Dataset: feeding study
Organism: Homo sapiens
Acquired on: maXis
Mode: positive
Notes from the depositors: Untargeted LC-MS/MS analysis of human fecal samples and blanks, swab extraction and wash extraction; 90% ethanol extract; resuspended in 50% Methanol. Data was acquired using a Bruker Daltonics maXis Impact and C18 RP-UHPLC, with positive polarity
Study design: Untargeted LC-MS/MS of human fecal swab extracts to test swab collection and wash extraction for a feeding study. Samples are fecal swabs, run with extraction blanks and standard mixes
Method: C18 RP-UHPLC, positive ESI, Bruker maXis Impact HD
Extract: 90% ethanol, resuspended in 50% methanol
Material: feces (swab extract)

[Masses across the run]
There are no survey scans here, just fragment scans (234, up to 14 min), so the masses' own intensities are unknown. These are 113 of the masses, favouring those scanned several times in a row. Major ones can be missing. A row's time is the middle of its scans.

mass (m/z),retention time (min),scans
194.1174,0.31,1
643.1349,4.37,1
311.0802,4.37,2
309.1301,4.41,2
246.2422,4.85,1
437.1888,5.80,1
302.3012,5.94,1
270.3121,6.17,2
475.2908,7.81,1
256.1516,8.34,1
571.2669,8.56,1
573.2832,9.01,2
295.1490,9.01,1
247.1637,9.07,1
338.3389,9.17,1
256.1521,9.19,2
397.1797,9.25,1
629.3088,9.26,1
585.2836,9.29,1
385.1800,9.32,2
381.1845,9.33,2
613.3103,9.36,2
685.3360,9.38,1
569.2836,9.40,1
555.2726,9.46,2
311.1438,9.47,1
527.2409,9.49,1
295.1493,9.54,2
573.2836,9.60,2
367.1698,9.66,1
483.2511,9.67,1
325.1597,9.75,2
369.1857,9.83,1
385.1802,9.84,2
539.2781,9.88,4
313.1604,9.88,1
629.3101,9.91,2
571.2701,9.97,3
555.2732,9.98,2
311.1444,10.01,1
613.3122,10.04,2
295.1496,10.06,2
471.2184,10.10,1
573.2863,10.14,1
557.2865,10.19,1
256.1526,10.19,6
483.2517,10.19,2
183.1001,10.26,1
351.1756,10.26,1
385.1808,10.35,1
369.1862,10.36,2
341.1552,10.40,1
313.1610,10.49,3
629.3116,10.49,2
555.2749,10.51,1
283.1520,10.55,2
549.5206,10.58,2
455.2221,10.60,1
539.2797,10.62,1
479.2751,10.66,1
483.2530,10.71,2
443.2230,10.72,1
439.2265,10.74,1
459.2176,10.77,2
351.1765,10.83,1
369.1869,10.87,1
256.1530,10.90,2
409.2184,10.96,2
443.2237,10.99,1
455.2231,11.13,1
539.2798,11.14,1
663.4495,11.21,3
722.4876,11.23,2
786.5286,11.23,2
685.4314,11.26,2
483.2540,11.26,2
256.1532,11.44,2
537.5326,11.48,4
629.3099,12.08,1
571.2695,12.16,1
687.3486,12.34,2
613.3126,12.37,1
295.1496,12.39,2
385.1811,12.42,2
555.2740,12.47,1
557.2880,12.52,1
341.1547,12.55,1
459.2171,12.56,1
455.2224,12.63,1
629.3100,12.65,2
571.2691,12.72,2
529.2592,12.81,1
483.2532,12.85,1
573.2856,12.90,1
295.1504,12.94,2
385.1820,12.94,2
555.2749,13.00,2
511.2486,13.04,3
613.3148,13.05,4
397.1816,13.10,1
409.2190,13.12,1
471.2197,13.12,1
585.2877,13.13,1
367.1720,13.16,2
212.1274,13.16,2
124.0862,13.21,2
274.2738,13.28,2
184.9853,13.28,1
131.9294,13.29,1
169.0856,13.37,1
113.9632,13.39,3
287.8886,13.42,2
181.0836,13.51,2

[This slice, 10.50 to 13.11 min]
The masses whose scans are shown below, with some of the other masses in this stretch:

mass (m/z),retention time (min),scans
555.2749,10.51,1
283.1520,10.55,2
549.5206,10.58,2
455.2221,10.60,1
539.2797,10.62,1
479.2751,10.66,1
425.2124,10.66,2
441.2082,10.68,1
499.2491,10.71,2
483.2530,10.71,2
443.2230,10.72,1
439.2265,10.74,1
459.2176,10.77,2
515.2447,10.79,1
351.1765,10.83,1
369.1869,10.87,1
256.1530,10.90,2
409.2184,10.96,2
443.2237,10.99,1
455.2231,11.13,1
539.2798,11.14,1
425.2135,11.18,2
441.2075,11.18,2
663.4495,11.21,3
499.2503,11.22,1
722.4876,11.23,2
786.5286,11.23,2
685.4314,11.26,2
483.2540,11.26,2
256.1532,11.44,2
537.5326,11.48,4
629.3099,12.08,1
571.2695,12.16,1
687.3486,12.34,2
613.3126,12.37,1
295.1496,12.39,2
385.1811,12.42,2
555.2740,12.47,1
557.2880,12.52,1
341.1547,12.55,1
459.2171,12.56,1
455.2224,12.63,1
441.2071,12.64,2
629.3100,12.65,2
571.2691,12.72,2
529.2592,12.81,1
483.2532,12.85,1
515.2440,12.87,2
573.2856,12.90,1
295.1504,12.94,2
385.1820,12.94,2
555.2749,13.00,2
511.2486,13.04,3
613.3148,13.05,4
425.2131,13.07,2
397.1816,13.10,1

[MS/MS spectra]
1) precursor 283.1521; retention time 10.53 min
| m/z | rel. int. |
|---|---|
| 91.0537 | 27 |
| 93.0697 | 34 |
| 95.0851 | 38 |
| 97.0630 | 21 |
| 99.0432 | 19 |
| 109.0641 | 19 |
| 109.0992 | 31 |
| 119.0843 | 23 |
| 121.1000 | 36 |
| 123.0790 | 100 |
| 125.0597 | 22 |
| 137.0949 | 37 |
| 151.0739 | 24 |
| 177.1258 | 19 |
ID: [M+H]+ of C15H22O5, probably artemisinin, CC1CCC2C(C)C(=O)OC3OC4(C)CCC1C32OO4. Estimated probability 0.71.
Ranked candidates for C15H22O5 [M+H]+:
artemisinin, CC1CCC2C(C)C(=O)OC3OC4(C)CCC1C32OO4, p=0.71
CC1CCC2CC(=O)OC3(C)OC4(C)CCC1C23OO4, p=0.05
CC1CCC23OOC(C)(O2)C2OC3(C1)C(C)C(=O)C2C, p=0.04
CC1COC2OC3(C)CCC4C(C)C(=O)CC1C24OO3, p=0.03
none of these, p=0.17
Fragment ions:
177.1258 C12H17O+ loss of C3H6O4
151.0739 C9H11O2+ loss of C6H12O3
125.0597 C7H9O2+ loss of C8H14O3
119.0843 C9H11+ loss of C6H12O5
109.0641 C7H9O+ loss of C8H14O4
99.0432 C5H7O2+ loss of C10H16O3
95.0851 C7H11+ loss of C8H12O5
93.0697 C7H9+ loss of C8H14O5
91.0537 C7H7+ loss of C8H16O5

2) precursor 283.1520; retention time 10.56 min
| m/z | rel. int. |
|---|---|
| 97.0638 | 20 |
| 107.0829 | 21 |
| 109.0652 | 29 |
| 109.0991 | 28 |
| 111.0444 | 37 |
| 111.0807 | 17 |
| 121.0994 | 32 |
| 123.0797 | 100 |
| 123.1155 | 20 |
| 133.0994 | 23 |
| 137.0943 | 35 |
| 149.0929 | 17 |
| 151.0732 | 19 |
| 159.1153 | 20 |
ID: [M+H]+ of C15H22O5, probably artemisinin, CC1CCC2C(C)C(=O)OC3OC4(C)CCC1C32OO4. Estimated probability 0.71.
Ranked candidates for C15H22O5 [M+H]+:
artemisinin, CC1CCC2C(C)C(=O)OC3OC4(C)CCC1C32OO4, p=0.71
CC1CCC2CC(=O)OC3(C)OC4(C)CCC1C23OO4, p=0.05
CC1CCC23OOC(C)(O2)C2OC3(C1)C(C)C(=O)C2C, p=0.04
CC1COC2OC3(C)CCC4C(C)C(=O)CC1C24OO3, p=0.03
none of these, p=0.17
Fragment ions:
159.1153 C12H15+ loss of C3H8O5
123.1155 C9H15+ loss of C6H8O5
111.0807 C7H11O+ loss of C8H12O4
111.0444 C6H7O2+ loss of C9H16O3
109.0652 C7H9O+ loss of C8H14O4
97.0638 C6H9O+ loss of C9H14O4

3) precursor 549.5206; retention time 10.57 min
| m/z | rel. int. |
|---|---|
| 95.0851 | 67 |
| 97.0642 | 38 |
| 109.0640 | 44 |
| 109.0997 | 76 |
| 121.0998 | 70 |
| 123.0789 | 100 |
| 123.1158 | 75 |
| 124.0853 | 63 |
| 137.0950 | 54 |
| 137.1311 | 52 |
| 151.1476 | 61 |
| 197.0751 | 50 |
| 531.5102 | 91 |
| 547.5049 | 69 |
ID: Neutral losses: H2O to 531.5102. No confident formula. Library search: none.

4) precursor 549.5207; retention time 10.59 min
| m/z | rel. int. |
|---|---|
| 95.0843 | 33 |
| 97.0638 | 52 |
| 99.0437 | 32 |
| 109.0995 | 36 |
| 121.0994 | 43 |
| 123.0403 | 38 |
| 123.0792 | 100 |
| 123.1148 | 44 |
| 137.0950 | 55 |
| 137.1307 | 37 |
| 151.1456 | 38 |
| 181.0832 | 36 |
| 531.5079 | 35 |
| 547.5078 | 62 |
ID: Neutral losses: H2O to 531.5079. No confident formula. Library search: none.

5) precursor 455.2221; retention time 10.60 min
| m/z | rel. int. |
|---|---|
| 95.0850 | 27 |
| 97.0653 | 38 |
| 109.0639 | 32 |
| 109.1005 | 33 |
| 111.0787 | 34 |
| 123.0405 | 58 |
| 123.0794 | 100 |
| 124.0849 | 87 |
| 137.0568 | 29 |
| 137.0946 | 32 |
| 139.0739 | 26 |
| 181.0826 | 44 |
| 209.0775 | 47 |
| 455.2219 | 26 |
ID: C21H36NaO9+; most likely C21H36O9 as [M+Na]+. No structure assigned. This scan alone may not settle the call. Estimated probability 0.80.
Fragment ions:
455.2219 C21H36NaO9+ precursor
111.0787 C5H12NaO+
97.0653 C6H9O+
95.0850 C7H11+

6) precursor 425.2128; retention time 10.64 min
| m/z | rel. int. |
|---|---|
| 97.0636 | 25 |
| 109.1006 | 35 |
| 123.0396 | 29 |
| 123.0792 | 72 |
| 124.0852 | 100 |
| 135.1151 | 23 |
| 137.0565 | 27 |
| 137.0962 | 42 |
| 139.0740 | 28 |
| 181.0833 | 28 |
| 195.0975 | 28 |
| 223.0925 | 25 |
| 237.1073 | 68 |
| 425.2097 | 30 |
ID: Best ion formula, uncertain: C20H34NaO8+. This scan alone may not settle the call. Estimated probability 0.59.
Fragment ions:
425.2097 C20H34NaO8+ precursor
109.1006 C8H13+

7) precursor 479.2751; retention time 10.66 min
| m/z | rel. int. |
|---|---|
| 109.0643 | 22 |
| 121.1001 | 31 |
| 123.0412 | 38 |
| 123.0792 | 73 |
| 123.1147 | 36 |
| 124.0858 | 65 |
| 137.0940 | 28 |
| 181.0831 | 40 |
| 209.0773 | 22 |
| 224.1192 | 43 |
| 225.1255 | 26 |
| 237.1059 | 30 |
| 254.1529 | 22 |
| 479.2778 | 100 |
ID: Best ion formula, uncertain: C25H39N2O7+. This spectrum alone may not be enough to confirm it. Estimated probability 0.58.
Fragment ions:
479.2778 C25H39N2O7+ precursor
254.1529 C17H20NO+
109.0643 C7H9O+

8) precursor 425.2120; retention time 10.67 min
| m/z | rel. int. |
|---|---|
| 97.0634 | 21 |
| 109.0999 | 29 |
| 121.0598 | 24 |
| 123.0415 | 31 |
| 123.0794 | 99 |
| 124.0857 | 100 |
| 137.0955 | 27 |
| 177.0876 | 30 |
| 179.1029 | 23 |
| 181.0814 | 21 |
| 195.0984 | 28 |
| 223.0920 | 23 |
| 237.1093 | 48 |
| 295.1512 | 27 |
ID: No confident formula. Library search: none.

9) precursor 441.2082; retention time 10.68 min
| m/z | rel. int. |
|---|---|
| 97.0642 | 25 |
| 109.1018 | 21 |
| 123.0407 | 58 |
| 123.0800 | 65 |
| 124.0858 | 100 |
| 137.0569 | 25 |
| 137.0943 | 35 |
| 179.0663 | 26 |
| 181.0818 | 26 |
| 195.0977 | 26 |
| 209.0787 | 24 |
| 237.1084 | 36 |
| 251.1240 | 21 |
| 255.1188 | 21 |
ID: Fragments with one fitting formula: 109.1018 C8H13+. Tentative formulas, best first: C20H34NaO9+ 0.11. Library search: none.

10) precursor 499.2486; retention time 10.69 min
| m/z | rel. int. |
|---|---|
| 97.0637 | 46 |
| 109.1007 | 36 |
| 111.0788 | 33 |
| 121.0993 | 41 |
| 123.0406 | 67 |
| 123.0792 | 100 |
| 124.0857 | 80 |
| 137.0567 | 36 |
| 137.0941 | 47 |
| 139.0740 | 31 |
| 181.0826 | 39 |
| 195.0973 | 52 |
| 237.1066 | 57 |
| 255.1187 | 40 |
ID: Best ion formula, uncertain: C23H40NaO10+. Estimated probability 0.56.
Fragment ions:
109.1007 C8H13+

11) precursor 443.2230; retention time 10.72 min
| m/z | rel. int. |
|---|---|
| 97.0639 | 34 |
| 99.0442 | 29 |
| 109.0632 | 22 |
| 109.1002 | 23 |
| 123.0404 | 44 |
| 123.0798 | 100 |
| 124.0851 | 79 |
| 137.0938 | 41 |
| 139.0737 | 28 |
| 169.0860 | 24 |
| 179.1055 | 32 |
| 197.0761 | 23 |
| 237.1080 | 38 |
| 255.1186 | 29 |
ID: Best ion formula, uncertain: C20H36NaO9+. This scan alone may not settle the call. Estimated probability 0.57.
Fragment ions:
169.0860 C9H13O3+
99.0442 C5H7O2+

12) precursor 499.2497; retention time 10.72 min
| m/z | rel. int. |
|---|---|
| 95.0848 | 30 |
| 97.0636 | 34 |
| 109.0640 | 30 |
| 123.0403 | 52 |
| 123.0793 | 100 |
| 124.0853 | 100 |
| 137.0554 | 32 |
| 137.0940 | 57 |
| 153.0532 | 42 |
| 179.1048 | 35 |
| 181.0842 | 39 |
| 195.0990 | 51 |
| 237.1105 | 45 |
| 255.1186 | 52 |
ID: Best ion formula, uncertain: C23H40NaO10+. Estimated probability 0.56.

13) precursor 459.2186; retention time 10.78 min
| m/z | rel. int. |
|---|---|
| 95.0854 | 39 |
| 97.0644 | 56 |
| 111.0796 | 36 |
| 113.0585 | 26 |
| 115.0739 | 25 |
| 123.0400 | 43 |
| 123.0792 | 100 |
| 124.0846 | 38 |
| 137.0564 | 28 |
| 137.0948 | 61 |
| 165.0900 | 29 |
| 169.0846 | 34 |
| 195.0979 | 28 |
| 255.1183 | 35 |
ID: Tentative formulas, best first: C17H35N2O12+ 0.20; C20H36NaO10+ 0.09. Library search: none.

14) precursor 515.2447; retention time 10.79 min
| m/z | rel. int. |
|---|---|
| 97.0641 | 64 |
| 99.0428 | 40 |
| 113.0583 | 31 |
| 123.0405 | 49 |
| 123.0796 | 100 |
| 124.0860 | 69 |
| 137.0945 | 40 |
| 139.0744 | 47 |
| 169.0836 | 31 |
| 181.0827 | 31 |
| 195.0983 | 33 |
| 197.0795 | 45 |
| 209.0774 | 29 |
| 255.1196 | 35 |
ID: Best ion formula, uncertain: C21H35N6O9+. This spectrum alone may not be enough to confirm it. Estimated probability 0.67.
Fragment ions:
124.0860 C6H10N3+
97.0641 C6H9O+

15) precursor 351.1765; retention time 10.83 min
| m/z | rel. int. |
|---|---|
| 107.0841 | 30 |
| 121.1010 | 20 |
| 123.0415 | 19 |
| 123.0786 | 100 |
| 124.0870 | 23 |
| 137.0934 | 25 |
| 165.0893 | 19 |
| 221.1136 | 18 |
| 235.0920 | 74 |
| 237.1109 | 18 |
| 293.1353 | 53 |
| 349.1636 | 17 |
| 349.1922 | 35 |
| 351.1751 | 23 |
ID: Best ion formula, uncertain: C17H28NaO6+. This scan alone may not settle the call. Estimated probability 0.70.
Fragment ions:
351.1751 C17H28NaO6+ precursor
235.0920 C11H16NaO4+ loss of C6H12O2
221.1136 C11H18NaO3+ loss of C6H10O3

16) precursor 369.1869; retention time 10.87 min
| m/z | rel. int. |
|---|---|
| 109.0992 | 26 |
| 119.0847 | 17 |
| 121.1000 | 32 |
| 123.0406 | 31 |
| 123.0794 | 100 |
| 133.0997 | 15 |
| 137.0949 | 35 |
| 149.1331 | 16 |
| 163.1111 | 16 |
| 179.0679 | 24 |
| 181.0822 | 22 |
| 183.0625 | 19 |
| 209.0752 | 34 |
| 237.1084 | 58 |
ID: Best ion formula, uncertain: C17H30NaO7+. This scan alone may not settle the call. Estimated probability 0.67.
Fragment ions:
163.1111 C11H15O+
149.1331 C11H17+

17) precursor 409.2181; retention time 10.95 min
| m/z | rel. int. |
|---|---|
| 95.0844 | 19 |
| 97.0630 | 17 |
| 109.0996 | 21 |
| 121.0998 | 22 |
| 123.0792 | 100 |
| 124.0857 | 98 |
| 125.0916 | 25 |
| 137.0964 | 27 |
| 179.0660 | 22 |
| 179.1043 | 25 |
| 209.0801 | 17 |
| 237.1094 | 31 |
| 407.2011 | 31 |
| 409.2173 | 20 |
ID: Tentative formulas, best first: C20H34NaO7+ 0.10. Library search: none.

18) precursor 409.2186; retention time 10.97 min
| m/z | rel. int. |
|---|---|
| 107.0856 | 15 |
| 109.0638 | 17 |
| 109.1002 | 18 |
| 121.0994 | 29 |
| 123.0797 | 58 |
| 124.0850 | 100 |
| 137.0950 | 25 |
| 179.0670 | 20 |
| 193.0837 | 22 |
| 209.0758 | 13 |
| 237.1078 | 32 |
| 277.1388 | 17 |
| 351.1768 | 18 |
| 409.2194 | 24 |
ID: Best ion formula, uncertain: C20H34NaO7+. This spectrum alone may not be enough to confirm it. Estimated probability 0.57.
Fragment ions:
409.2194 C20H34NaO7+ precursor
277.1388 C14H22NaO4+ loss of C6H12O3
107.0856 C8H11+

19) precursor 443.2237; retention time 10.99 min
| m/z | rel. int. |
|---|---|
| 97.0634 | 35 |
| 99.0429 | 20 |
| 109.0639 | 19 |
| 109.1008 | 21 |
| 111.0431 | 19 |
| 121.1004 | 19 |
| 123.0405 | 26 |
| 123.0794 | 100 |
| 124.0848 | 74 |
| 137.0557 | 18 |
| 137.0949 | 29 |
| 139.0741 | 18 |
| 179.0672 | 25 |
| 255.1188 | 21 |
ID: Tentative formulas, best first: C20H36NaO9+ 0.10. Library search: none.

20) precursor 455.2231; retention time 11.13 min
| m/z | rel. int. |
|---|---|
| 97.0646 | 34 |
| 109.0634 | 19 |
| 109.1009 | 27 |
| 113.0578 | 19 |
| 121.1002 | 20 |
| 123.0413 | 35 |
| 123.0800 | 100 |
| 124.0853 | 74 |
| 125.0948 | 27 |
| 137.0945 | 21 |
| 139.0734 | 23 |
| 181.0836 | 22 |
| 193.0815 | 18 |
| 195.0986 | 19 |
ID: No confident formula. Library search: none.

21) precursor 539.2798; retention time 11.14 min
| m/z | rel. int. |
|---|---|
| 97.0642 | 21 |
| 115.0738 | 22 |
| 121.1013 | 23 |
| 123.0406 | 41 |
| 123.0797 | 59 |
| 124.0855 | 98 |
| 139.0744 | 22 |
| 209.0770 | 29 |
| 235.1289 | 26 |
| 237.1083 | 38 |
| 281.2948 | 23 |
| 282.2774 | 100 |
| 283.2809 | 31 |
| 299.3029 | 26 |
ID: No confident formula. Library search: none.

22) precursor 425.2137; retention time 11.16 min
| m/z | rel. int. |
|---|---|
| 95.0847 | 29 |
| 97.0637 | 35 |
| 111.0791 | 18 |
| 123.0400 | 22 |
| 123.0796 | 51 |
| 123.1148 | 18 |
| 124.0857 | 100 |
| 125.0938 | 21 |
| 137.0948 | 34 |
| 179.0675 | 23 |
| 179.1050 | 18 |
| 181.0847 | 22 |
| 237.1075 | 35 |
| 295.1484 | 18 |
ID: Best ion formula, uncertain: C20H34NaO8+. This spectrum alone may not be enough to confirm it. Estimated probability 0.68.
Fragment ions:
125.0938 C6H14NaO+

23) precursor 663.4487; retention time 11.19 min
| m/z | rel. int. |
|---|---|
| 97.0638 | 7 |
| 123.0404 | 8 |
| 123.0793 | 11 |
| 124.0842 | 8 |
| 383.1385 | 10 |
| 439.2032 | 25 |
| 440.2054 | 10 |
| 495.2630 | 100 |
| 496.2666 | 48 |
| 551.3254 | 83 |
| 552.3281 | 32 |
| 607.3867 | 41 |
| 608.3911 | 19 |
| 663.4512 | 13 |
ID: [M+H]+ of C42H63O4P, probably Tris(2,4-di-tert-butylphenyl)phosphate, CC(C)(C)c1ccc(OP(=O)(Oc2ccc(C(C)(C)C)cc2C(C)(C)C)Oc2ccc(C(C)(C)C)cc2C(C)(C)C)c(C(C)(C)C)c1. Estimated probability 0.81. Class: Organic phosphoric acids and derivatives.
Ranked candidates for C42H63O4P [M+H]+:
Tris(2,4-di-tert-butylphenyl)phosphate, CC(C)(C)c1ccc(OP(=O)(Oc2ccc(C(C)(C)C)cc2C(C)(C)C)Oc2ccc(C(C)(C)C)cc2C(C)(C)C)c(C(C)(C)C)c1, p=0.81
none of these, p=0.19
Fragment ions:
663.4512 C42H64O4P+ precursor
607.3867 C38H56O4P+ loss of C4H8
551.3254 C34H48O4P+ loss of C8H16
495.2630 C30H40O4P+ loss of C12H24
439.2032 C26H32O4P+
383.1385 C22H24O4P+
97.0638 C6H9O+

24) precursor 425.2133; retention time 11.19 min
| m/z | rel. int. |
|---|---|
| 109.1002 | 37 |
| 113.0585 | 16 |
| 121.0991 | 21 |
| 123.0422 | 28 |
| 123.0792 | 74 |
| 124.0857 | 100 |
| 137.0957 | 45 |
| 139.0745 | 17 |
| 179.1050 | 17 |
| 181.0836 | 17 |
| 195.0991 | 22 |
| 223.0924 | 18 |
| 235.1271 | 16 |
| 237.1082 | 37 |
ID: Best ion formula, uncertain: C20H34NaO8+. This spectrum alone may not be enough to confirm it. Estimated probability 0.66.

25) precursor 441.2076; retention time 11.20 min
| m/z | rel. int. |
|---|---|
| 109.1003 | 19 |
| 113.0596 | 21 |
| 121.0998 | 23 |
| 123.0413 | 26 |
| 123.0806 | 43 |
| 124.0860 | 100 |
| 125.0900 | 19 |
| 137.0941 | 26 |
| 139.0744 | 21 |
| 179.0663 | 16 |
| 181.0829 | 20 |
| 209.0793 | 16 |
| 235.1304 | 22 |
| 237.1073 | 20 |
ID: Tentative formulas, best first: C20H34NaO9+ 0.11. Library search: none.

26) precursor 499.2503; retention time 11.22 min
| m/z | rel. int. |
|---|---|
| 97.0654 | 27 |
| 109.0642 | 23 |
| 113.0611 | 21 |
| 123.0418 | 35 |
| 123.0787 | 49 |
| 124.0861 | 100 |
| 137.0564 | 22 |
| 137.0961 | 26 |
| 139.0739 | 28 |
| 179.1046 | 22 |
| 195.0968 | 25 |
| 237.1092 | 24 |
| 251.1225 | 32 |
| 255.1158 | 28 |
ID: Best ion formula, uncertain: C23H40NaO10+. Estimated probability 0.56.
Fragment ions:
113.0611 C6H9O2+
109.0642 C7H9O+
97.0654 C6H9O+

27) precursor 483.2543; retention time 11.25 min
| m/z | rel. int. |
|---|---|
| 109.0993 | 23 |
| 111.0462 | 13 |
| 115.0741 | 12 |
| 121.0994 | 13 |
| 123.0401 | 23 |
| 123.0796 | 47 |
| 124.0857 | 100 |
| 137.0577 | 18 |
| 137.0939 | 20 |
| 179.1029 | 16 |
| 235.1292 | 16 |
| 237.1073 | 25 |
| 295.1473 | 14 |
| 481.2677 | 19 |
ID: Tentative formulas, best first: C23H40NaO9+ 0.08. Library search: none.

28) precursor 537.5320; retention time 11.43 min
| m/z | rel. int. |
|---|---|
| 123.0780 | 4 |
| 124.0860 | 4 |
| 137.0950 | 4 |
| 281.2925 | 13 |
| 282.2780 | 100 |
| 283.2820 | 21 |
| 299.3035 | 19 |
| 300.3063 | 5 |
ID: Tentatively N-[2-(hexadecanoylamino)ethyl]hexadecanamide, CCCCCCCCCCCCCCCC(=O)NCCNC(=O)CCCCCCCCCCCCCCC or a related isomer (C34H68N2O2, [M+H]+). Estimated probability 0.66. Class: Fatty Acyls.
Fragment ions:
299.3035 C18H39N2O+
282.2780 C18H36NO+
281.2925 C18H37N2+

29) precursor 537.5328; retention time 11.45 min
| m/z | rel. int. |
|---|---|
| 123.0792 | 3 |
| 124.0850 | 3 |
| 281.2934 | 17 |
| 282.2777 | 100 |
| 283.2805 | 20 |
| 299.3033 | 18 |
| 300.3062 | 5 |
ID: Tentatively N-[2-(hexadecanoylamino)ethyl]hexadecanamide, CCCCCCCCCCCCCCCC(=O)NCCNC(=O)CCCCCCCCCCCCCCC or a related isomer (C34H68N2O2, [M+H]+). Estimated probability 0.68. Class: Fatty Acyls.
Fragment ions:
299.3033 C18H39N2O+
282.2777 C18H36NO+
281.2934 C18H37N2+

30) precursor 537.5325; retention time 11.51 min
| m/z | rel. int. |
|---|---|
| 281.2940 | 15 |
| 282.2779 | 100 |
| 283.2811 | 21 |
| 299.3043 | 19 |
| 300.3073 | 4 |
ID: Tentatively N-[2-(hexadecanoylamino)ethyl]hexadecanamide, CCCCCCCCCCCCCCCC(=O)NCCNC(=O)CCCCCCCCCCCCCCC or a related isomer (C34H68N2O2, [M+H]+). Estimated probability 0.68. Class: Fatty Acyls.
Fragment ions:
299.3043 C18H39N2O+
282.2779 C18H36NO+
281.2940 C18H37N2+

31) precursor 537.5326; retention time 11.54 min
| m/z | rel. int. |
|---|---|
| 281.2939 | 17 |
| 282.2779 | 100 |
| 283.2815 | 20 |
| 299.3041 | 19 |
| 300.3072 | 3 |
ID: Tentatively N-[2-(hexadecanoylamino)ethyl]hexadecanamide, CCCCCCCCCCCCCCCC(=O)NCCNC(=O)CCCCCCCCCCCCCCC or a related isomer (C34H68N2O2, [M+H]+). Estimated probability 0.68. Class: Fatty Acyls.
Fragment ions:
299.3041 C18H39N2O+
282.2779 C18H36NO+
281.2939 C18H37N2+

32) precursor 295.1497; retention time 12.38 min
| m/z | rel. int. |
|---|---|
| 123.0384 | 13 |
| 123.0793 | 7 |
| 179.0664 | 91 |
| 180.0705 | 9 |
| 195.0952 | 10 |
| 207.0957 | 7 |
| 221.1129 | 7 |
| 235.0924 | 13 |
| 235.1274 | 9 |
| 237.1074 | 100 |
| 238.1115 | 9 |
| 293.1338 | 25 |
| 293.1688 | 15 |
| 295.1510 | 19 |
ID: Best ion formula, uncertain: C14H24NaO5+. Estimated probability 0.80.
Ranked candidates for C14H24O5 [M+Na]+:
1,2-bis[(4S)-2,2-dimethyl-1,3-dioxolan-4-yl]but-3-en-2-ol, C=CC(O)(CC1COC(C)(C)O1)C1COC(C)(C)O1, p=0.16
none of these, p=0.84
Fragment ions:
235.0924 C11H16NaO4+ loss of C3H8O
221.1129 C11H18NaO3+ loss of C3H6O2

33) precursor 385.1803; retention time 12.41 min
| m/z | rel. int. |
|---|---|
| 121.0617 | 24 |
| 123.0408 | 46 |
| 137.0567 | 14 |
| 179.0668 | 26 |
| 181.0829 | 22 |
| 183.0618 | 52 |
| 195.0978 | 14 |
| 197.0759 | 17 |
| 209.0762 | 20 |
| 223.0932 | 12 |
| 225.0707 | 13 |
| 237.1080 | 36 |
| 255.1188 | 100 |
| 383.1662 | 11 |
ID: Best ion formula, uncertain: C17H30NaO8+. Estimated probability 0.60.

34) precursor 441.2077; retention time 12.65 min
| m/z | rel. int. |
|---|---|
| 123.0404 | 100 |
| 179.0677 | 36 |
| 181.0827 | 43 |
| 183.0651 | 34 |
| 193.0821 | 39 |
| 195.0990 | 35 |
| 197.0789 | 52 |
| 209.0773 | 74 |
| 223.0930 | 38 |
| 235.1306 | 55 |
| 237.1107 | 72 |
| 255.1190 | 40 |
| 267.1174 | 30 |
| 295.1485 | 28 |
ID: C20H34NaO9+; most likely C20H34O9 as [M+Na]+. No structure assigned. This scan alone may not settle the call. Estimated probability 0.79.

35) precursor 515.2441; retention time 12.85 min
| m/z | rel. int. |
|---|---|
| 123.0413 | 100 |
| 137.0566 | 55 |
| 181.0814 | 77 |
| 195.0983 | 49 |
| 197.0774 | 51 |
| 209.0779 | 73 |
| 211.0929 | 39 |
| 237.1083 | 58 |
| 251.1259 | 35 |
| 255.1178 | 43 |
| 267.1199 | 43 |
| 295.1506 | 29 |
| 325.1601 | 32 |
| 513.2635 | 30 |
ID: No confident formula. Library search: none.

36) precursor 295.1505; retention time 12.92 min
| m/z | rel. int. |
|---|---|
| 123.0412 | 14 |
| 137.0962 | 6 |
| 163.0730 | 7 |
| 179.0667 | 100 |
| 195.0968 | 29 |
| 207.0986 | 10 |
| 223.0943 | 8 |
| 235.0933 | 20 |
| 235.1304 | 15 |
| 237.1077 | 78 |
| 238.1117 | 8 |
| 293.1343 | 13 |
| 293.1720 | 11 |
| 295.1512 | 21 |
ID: Best ion formula, uncertain: C14H24NaO5+. Estimated probability 0.80.
Ranked candidates for C14H24O5 [M+Na]+:
1,2-bis[(4S)-2,2-dimethyl-1,3-dioxolan-4-yl]but-3-en-2-ol, C=CC(O)(CC1COC(C)(C)O1)C1COC(C)(C)O1, p=0.16
none of these, p=0.84
Fragment ions:
235.0933 C11H16NaO4+ loss of C3H8O
207.0986 C10H16NaO3+ loss of C4H8O2

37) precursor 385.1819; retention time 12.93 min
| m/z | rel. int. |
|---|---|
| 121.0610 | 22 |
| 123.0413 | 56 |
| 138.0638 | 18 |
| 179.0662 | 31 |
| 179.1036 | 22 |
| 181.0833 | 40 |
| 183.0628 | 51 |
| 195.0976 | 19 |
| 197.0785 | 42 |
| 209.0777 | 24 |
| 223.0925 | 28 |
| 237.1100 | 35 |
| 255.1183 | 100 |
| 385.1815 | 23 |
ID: Best ion formula, uncertain: C17H30NaO8+. Estimated probability 0.60.

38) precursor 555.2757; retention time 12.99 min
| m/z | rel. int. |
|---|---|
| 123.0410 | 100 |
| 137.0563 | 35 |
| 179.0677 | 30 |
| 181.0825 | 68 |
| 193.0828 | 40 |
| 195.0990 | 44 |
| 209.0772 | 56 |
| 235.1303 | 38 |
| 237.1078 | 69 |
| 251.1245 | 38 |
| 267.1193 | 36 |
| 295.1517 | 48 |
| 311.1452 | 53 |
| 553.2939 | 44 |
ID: Tentative formulas, best first: C26H44NaO11+ 0.09. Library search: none.

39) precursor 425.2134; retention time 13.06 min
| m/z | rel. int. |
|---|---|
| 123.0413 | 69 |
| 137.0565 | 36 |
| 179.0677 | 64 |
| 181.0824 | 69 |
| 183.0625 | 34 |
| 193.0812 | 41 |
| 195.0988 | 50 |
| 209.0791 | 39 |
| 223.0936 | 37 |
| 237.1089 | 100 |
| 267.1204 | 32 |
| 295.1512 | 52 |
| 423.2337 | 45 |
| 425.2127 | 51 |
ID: C20H34NaO8+; most likely C20H34O8 as [M+Na]+. No structure assigned. Estimated probability 0.89.

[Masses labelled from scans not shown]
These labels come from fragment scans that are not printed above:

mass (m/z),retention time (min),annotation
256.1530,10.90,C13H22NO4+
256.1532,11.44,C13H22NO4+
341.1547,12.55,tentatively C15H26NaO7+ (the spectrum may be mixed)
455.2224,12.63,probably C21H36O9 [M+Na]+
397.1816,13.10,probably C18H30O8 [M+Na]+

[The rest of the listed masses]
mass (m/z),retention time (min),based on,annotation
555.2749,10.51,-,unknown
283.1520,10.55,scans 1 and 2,"likely artemisinin, C15H22O5 [M+H]+"
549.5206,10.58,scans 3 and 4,unknown
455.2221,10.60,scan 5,probably C21H36O9 [M+Na]+
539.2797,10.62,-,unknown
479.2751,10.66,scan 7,tentatively C25H39N2O7+
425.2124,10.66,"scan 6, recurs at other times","tentatively C20H34NaO8+ (perhaps background, or a peak's tail)"
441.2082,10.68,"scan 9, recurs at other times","unknown (perhaps background, or a peak's tail)"
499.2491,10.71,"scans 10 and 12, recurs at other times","tentatively C23H40NaO10+ (perhaps background, or a peak's tail)"
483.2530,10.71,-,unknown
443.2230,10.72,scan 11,tentatively C20H36NaO9+
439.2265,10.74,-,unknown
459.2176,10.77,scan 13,unknown
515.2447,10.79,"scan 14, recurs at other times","tentatively C21H35N6O9+ (perhaps background, or a peak's tail)"
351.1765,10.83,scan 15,tentatively C17H28NaO6+
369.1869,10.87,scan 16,tentatively C17H30NaO7+
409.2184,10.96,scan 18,tentatively C20H34NaO7+
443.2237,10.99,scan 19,unknown
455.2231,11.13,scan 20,unknown
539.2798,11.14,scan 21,unknown
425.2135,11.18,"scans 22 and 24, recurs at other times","tentatively C20H34NaO8+ (perhaps background, or a peak's tail)"
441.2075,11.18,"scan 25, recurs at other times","unknown (perhaps background, or a peak's tail)"
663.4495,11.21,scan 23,"likely Tris(2,4-di-tert-butylphenyl)phosphate, C42H63O4P [M+H]+, usually a lab contaminant"
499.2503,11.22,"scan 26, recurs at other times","tentatively C23H40NaO10+ (perhaps background, or a peak's tail)"
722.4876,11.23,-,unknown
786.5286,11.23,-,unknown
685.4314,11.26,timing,"probably [M+Na]+ of the molecule that gives 663.4495 (likely Tris(2,4-di-tert-butylphenyl)phosphate), usually a lab contaminant"
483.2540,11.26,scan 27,unknown
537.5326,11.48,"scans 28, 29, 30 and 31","tentatively N-[2-(hexadecanoylamino)ethyl]hexadecanamide or an isomer, C34H68N2O2 [M+H]+, usually a lab contaminant"
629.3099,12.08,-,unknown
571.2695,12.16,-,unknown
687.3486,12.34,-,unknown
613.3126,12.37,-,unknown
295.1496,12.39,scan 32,tentatively C14H24NaO5+
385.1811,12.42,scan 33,tentatively C17H30NaO8+
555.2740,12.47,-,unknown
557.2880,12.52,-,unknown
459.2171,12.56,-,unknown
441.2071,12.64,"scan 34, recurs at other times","probably C20H34O9 [M+Na]+ (perhaps background, or a peak's tail)"
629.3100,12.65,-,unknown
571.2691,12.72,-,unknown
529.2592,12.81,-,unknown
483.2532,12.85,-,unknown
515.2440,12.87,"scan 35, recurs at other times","unknown (perhaps background, or a peak's tail)"
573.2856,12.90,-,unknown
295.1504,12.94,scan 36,tentatively C14H24NaO5+
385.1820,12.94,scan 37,tentatively C17H30NaO8+
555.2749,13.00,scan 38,unknown
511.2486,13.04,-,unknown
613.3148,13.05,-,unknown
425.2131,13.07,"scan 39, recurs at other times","probably C20H34O8 [M+Na]+ (perhaps background, or a peak's tail)"

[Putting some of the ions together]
- At 11.21 min, 2 masses probably come from one molecule, likely Tris(2,4-di-tert-butylphenyl)phosphate (C42H63O4P), usually a lab contaminant: 663.4495 [M+H]+ and 685.4314 [M+Na]+.